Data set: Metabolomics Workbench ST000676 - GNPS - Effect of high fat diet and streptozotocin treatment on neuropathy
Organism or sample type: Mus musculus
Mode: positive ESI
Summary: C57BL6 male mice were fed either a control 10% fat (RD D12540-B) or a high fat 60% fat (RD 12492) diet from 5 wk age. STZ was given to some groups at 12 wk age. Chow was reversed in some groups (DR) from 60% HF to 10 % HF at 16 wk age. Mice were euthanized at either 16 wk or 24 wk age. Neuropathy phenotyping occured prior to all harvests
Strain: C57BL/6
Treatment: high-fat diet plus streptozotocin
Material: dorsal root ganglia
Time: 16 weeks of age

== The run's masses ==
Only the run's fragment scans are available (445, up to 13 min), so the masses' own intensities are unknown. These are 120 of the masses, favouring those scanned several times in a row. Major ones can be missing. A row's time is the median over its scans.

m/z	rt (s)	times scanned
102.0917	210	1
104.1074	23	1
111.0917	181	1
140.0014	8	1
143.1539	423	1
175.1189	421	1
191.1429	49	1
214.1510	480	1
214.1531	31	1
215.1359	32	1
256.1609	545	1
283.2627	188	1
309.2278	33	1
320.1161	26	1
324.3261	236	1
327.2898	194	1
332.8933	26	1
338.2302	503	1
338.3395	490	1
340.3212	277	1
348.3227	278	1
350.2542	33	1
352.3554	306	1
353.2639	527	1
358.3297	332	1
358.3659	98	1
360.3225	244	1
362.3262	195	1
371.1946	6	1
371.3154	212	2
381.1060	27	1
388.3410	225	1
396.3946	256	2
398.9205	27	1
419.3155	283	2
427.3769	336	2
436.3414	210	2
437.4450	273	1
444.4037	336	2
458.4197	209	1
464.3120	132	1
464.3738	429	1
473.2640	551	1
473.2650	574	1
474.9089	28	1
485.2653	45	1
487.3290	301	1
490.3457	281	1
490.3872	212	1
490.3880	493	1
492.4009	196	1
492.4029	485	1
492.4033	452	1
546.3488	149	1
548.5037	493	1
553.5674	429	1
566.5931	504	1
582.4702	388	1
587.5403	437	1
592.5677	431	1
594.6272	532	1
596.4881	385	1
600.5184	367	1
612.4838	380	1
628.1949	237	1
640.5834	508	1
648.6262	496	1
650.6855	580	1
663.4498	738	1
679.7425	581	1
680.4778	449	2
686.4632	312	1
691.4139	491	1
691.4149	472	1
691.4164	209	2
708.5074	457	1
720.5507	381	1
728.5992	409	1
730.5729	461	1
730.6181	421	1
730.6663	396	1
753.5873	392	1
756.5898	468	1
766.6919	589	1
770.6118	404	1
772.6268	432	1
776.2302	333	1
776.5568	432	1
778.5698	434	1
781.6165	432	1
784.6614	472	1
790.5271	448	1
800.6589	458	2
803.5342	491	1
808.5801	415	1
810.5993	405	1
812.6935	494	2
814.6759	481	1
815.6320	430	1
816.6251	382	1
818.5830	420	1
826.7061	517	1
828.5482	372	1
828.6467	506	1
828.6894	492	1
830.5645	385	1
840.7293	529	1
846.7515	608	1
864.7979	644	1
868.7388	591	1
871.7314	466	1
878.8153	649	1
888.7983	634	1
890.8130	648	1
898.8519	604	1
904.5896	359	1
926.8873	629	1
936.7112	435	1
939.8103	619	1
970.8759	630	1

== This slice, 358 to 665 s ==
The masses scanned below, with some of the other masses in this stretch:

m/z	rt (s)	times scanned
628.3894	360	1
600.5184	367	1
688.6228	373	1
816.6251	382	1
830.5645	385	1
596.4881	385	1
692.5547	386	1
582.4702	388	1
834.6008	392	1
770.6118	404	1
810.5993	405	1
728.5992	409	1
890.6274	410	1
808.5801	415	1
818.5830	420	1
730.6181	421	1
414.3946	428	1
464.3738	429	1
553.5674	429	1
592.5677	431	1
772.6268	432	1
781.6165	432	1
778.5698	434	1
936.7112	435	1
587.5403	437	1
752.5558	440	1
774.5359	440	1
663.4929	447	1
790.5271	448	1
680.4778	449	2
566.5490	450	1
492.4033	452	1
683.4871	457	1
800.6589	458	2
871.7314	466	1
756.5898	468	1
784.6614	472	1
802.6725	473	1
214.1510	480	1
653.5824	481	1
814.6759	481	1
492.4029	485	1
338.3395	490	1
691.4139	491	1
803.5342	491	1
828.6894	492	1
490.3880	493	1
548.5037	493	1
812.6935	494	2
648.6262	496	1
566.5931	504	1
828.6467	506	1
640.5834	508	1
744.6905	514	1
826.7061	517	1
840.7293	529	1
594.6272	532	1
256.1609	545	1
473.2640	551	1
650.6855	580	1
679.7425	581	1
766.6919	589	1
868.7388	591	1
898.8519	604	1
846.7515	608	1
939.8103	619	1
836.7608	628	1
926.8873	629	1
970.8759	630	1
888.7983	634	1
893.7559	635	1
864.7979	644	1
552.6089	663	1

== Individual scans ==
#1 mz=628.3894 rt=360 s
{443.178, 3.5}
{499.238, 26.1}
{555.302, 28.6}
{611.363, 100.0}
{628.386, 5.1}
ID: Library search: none. Ranked ion formulas (unconfirmed): C29H58NO13+, score 0.47; C42H50N3O2+, score 0.14. Mass differences fit NH3 to 611.363.

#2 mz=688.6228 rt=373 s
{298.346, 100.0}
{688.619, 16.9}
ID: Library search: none. Ranked ion formulas (unconfirmed): C44H82NO4+, score 0.54.

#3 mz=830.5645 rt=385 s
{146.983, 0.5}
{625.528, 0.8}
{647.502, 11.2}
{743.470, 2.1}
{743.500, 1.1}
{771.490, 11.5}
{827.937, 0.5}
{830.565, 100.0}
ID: C46H82NNaO8P+; most likely C46H82NO8P as [M+Na]+. No structure assigned.
Peak assignments:
- 771.490 C43H73NaO8P+
- 830.565 precursor

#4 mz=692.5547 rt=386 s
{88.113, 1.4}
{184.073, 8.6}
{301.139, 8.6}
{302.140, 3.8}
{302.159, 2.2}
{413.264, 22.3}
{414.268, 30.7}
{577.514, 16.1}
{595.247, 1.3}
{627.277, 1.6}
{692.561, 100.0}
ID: Ion formula probably C38H79NO7P+. Likely class: Glycerophospholipids. A better scan would help confirm this.
Peak assignments:
- 88.113 C5H14N+
- 184.073 C5H15NO4P+
- 301.139 C11H26O7P+
- 413.264 C19H42O7P+
- 692.561 precursor

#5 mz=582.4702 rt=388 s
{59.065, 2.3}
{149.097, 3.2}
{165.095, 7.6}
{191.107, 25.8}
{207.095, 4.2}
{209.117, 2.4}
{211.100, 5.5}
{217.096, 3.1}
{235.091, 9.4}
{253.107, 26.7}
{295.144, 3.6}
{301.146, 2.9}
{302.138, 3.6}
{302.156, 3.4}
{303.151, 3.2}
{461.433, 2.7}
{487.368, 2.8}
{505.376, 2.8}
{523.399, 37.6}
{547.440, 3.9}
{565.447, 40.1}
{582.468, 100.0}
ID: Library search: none. No confident formula. Mass differences fit NH3 to 565.447, C3H9N to 523.399. Low-mass fragments fit 149.097 C10H13O+.

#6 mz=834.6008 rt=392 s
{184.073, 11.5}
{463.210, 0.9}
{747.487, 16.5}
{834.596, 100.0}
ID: Ion formula probably C48H85NO8P+.

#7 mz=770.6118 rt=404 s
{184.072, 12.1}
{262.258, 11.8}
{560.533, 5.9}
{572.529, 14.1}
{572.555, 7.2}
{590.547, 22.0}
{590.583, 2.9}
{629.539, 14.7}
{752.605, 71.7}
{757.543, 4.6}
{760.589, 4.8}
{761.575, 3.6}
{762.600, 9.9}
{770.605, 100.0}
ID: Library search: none. No confident formula. Mass differences fit H2O to 752.605, C6H12O6 to 590.547.

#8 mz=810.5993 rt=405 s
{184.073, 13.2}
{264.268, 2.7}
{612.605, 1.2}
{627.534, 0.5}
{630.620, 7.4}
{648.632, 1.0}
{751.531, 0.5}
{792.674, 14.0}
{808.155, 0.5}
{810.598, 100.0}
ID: Ion formula probably C44H86NNaO8P+. Likely class: Glycerophospholipids.

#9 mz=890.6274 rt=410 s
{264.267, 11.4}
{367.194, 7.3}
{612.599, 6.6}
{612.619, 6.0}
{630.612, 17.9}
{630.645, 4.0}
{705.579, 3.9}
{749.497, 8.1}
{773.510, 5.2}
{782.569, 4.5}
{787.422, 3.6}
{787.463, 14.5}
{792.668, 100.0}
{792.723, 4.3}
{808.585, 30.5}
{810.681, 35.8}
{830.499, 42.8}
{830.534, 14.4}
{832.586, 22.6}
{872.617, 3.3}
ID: Ion formula probably C48H92NO11S+. A better scan would help confirm this.
Peak assignments:
- 264.267 C18H34N+
- 792.668 C48H90NO7+
- 810.681 C48H92NO8+

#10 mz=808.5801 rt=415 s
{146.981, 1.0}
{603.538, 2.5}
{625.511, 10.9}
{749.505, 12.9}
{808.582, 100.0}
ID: Ion formula probably C44H84NNaO8P+. Likely class: Glycerophospholipids.
Peak assignments:
- 146.981 C2H5NaO4P+
- 603.538 C39H71O4+
- 749.505 C41H75NaO8P+
- 808.582 precursor

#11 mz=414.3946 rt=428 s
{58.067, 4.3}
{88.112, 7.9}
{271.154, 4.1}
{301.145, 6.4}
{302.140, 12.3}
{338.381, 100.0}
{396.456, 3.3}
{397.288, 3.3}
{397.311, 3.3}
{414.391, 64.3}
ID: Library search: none. Ranked ion formulas (unconfirmed): C25H52NO3+, score 0.59. The first would be C25H51NO3 as [M+H]+. Under C25H52NO3+: fragment formulas: 338.381 C23H48N+, 88.112 C5H14N+.

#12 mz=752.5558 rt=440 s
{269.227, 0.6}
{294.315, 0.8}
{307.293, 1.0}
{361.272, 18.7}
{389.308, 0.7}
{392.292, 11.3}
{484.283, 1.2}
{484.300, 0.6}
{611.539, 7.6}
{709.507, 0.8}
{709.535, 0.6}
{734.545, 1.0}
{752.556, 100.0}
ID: Lipid PE O-38:5 (C43H78NO7P, [M+H]+); chains and positions are not fixed.
Peak assignments:
- 294.315 C20H40N+
- 361.272 C23H37O3+
- 484.283 C25H43NO6P+
- 611.539 C41H71O3+
- 734.545 C43H77NO6P+
- 752.556 precursor

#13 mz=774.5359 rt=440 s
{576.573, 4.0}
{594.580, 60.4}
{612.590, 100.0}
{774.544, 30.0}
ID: Elutes with scan 12, and together they fit one molecule, C43H78NO7P, as [M+H]+ there and [M+Na]+ here. The ion is then C43H78NNaO7P+.

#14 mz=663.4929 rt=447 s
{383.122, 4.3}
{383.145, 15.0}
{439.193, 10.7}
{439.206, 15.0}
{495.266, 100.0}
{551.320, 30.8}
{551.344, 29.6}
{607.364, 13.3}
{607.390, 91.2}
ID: Ion formula C41H68NaO5+; adduct and structure open. Another ion of the same compound would help confirm this.

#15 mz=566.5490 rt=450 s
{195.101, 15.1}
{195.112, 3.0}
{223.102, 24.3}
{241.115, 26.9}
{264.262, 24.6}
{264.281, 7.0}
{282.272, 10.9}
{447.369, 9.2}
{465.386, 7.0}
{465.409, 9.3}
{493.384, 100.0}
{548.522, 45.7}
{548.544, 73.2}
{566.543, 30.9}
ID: Ion formula C36H72NO3+; adduct and structure open. A better scan would help confirm this.

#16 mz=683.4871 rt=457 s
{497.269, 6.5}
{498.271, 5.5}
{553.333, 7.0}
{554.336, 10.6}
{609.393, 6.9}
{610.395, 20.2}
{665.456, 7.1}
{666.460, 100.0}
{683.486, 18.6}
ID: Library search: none. Ranked ion formulas (unconfirmed): C43H63N4O3+, score 0.17. Mass differences fit NH3 to 666.460.

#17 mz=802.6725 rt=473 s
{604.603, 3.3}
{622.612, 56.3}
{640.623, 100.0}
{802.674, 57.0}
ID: Probably HexCer 40:0;O3, C46H91NO9, as [M+H]+.
Peak assignments:
- 622.612 C40H80NO3+
- 640.623 C40H82NO4+
- 802.674 precursor

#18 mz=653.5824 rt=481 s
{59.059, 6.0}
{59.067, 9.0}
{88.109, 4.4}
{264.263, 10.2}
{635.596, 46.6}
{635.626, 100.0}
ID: Ion formula C39H77N2O5+; adduct and structure open. Another ion of the same compound would help confirm this.

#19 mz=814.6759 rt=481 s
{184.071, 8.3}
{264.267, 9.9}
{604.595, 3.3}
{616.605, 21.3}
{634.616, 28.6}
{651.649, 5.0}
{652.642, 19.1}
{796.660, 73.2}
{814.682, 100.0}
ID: Probably HexCer 41:1;O3, C47H91NO9, as [M+H]+.
Peak assignments:
- 264.267 C18H34N+
- 616.605 C41H78NO2+
- 634.616 C41H80NO3+
- 652.642 C45H82NO+
- 796.660 C47H90NO8+
- 814.682 precursor

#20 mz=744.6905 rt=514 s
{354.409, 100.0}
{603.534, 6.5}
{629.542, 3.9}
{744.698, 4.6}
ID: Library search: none. Ranked ion formulas (unconfirmed): C48H90NO4+, score 0.16.

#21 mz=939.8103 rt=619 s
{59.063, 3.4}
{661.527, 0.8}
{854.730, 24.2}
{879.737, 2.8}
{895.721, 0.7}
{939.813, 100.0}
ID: Ion formula probably C60H108NO6+. The selected precursor is its M+1 isotope peak.

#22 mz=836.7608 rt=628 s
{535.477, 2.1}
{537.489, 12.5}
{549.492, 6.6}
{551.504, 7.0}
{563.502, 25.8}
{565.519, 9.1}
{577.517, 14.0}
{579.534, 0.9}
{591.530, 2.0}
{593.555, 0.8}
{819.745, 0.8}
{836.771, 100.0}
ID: C52H102NO6+; most likely C52H98O6 as [M+NH4]+. No structure assigned. Likely class: Glycerolipids.
Peak assignments:
- 537.489 C34H65O4+
- 551.504 C35H67O4+
- 563.502 C36H67O4+
- 565.519 C36H69O4+
- 577.517 C37H69O4+
- 591.530 C38H71O4+
- 836.771 precursor

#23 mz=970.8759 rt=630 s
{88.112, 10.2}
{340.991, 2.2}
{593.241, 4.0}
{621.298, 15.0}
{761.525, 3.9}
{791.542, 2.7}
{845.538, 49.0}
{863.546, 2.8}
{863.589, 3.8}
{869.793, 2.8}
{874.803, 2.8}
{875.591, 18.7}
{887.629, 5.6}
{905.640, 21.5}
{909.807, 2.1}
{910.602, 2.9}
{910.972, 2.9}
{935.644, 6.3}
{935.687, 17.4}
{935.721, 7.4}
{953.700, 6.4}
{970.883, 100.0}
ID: Ion formula probably C62H116NO6+.

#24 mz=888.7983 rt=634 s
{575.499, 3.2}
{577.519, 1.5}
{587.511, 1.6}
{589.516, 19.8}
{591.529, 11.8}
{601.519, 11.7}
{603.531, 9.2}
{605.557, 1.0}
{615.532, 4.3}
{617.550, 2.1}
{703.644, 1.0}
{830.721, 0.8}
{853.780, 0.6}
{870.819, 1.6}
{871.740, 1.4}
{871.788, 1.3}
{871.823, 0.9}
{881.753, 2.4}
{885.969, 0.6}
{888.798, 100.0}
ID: triacylglycerol; TG 53:3; C56H102O6; [M+NH4]+.
Peak assignments:
- 575.499 C37H67O4+
- 577.519 C37H69O4+
- 589.516 C38H69O4+
- 591.529 C38H71O4+
- 601.519 C39H69O4+
- 603.531 C39H71O4+
- 615.532 C40H71O4+
- 617.550 C40H73O4+
- 888.798 precursor

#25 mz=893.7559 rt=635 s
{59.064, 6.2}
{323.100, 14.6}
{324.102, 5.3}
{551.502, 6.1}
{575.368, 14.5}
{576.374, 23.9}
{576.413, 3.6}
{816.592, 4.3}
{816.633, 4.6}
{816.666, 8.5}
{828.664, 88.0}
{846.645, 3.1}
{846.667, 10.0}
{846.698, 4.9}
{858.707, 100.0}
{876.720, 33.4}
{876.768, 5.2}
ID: Appears at about the same time as scan 24, and together they fit one molecule, C56H102O6, as [M+NH4]+ there and [M+Na]+ here. Without that clue: Ion formula probably C58H101O6+. A better scan would help confirm this.

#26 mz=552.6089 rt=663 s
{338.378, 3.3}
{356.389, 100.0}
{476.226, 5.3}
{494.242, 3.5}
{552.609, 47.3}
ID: Ion formula probably C37H78NO+.
Peak assignments:
- 356.389 C23H50NO+
- 552.609 precursor

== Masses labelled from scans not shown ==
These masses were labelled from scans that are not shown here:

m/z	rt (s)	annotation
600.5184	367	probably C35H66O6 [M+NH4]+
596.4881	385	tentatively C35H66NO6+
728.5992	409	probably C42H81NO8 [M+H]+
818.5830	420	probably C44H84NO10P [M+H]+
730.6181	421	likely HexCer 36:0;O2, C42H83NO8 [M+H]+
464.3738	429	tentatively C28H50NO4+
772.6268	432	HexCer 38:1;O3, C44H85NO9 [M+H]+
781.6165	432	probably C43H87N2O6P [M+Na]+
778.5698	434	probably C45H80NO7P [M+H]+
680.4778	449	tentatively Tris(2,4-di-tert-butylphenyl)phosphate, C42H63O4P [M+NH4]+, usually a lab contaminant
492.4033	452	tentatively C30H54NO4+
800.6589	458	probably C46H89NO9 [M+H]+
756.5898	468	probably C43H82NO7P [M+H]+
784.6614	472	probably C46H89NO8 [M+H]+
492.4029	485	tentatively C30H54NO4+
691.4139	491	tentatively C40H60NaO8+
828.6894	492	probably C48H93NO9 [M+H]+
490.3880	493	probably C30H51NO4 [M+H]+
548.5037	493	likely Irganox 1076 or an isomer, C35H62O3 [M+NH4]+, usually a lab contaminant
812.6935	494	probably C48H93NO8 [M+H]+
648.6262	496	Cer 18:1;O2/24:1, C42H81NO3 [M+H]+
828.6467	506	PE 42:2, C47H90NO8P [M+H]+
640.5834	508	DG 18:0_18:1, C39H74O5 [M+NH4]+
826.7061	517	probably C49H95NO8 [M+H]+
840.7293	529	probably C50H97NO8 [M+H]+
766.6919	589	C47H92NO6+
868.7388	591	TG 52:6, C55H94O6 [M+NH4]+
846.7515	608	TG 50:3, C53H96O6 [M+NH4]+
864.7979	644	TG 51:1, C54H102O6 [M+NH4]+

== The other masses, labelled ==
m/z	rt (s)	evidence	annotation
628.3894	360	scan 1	unlabelled
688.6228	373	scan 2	unlabelled
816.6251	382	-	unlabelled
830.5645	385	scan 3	probably C46H82NO8P [M+Na]+
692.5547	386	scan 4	tentatively C38H79NO7P+
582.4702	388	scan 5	unlabelled
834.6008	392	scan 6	tentatively C48H85NO8P+
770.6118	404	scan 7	unlabelled
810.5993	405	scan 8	tentatively C44H86NNaO8P+
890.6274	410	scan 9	tentatively C48H92NO11S+
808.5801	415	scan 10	tentatively C44H84NNaO8P+
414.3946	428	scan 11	unlabelled
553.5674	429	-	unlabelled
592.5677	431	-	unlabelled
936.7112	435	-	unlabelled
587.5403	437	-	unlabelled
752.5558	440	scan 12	PE O-38:5, C43H78NO7P [M+H]+
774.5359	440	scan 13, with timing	probably [M+Na]+ of the molecule that gives 752.5558 (PE O-38:5)
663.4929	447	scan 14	probably C41H68NaO5+
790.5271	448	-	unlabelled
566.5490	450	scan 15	probably C36H72NO3+
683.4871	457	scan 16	unlabelled
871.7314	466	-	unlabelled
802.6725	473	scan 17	likely HexCer 40:0;O3, C46H91NO9 [M+H]+
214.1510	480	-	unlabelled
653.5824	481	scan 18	probably C39H77N2O5+
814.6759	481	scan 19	likely HexCer 41:1;O3, C47H91NO9 [M+H]+
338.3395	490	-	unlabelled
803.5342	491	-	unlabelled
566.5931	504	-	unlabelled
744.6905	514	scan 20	unlabelled
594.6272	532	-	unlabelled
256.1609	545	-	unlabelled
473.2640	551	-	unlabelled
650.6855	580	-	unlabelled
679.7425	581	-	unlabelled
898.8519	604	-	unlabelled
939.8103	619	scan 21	perhaps an isotope peak of C60H108NO6+
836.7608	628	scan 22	probably C52H98O6 [M+NH4]+
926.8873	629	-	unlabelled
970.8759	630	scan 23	tentatively C62H116NO6+
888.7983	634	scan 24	TG 53:3, C56H102O6 [M+NH4]+
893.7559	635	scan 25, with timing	tentatively C58H101O6+, though it may just be [M+Na]+ of the molecule that gives 888.7983 (TG 53:3)
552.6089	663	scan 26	tentatively C37H78NO+

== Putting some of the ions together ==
- At 440 s, 2 masses probably come from one molecule, PE O-38:5 (C43H78NO7P): 752.5558 [M+H]+ and 774.5359 [M+Na]+.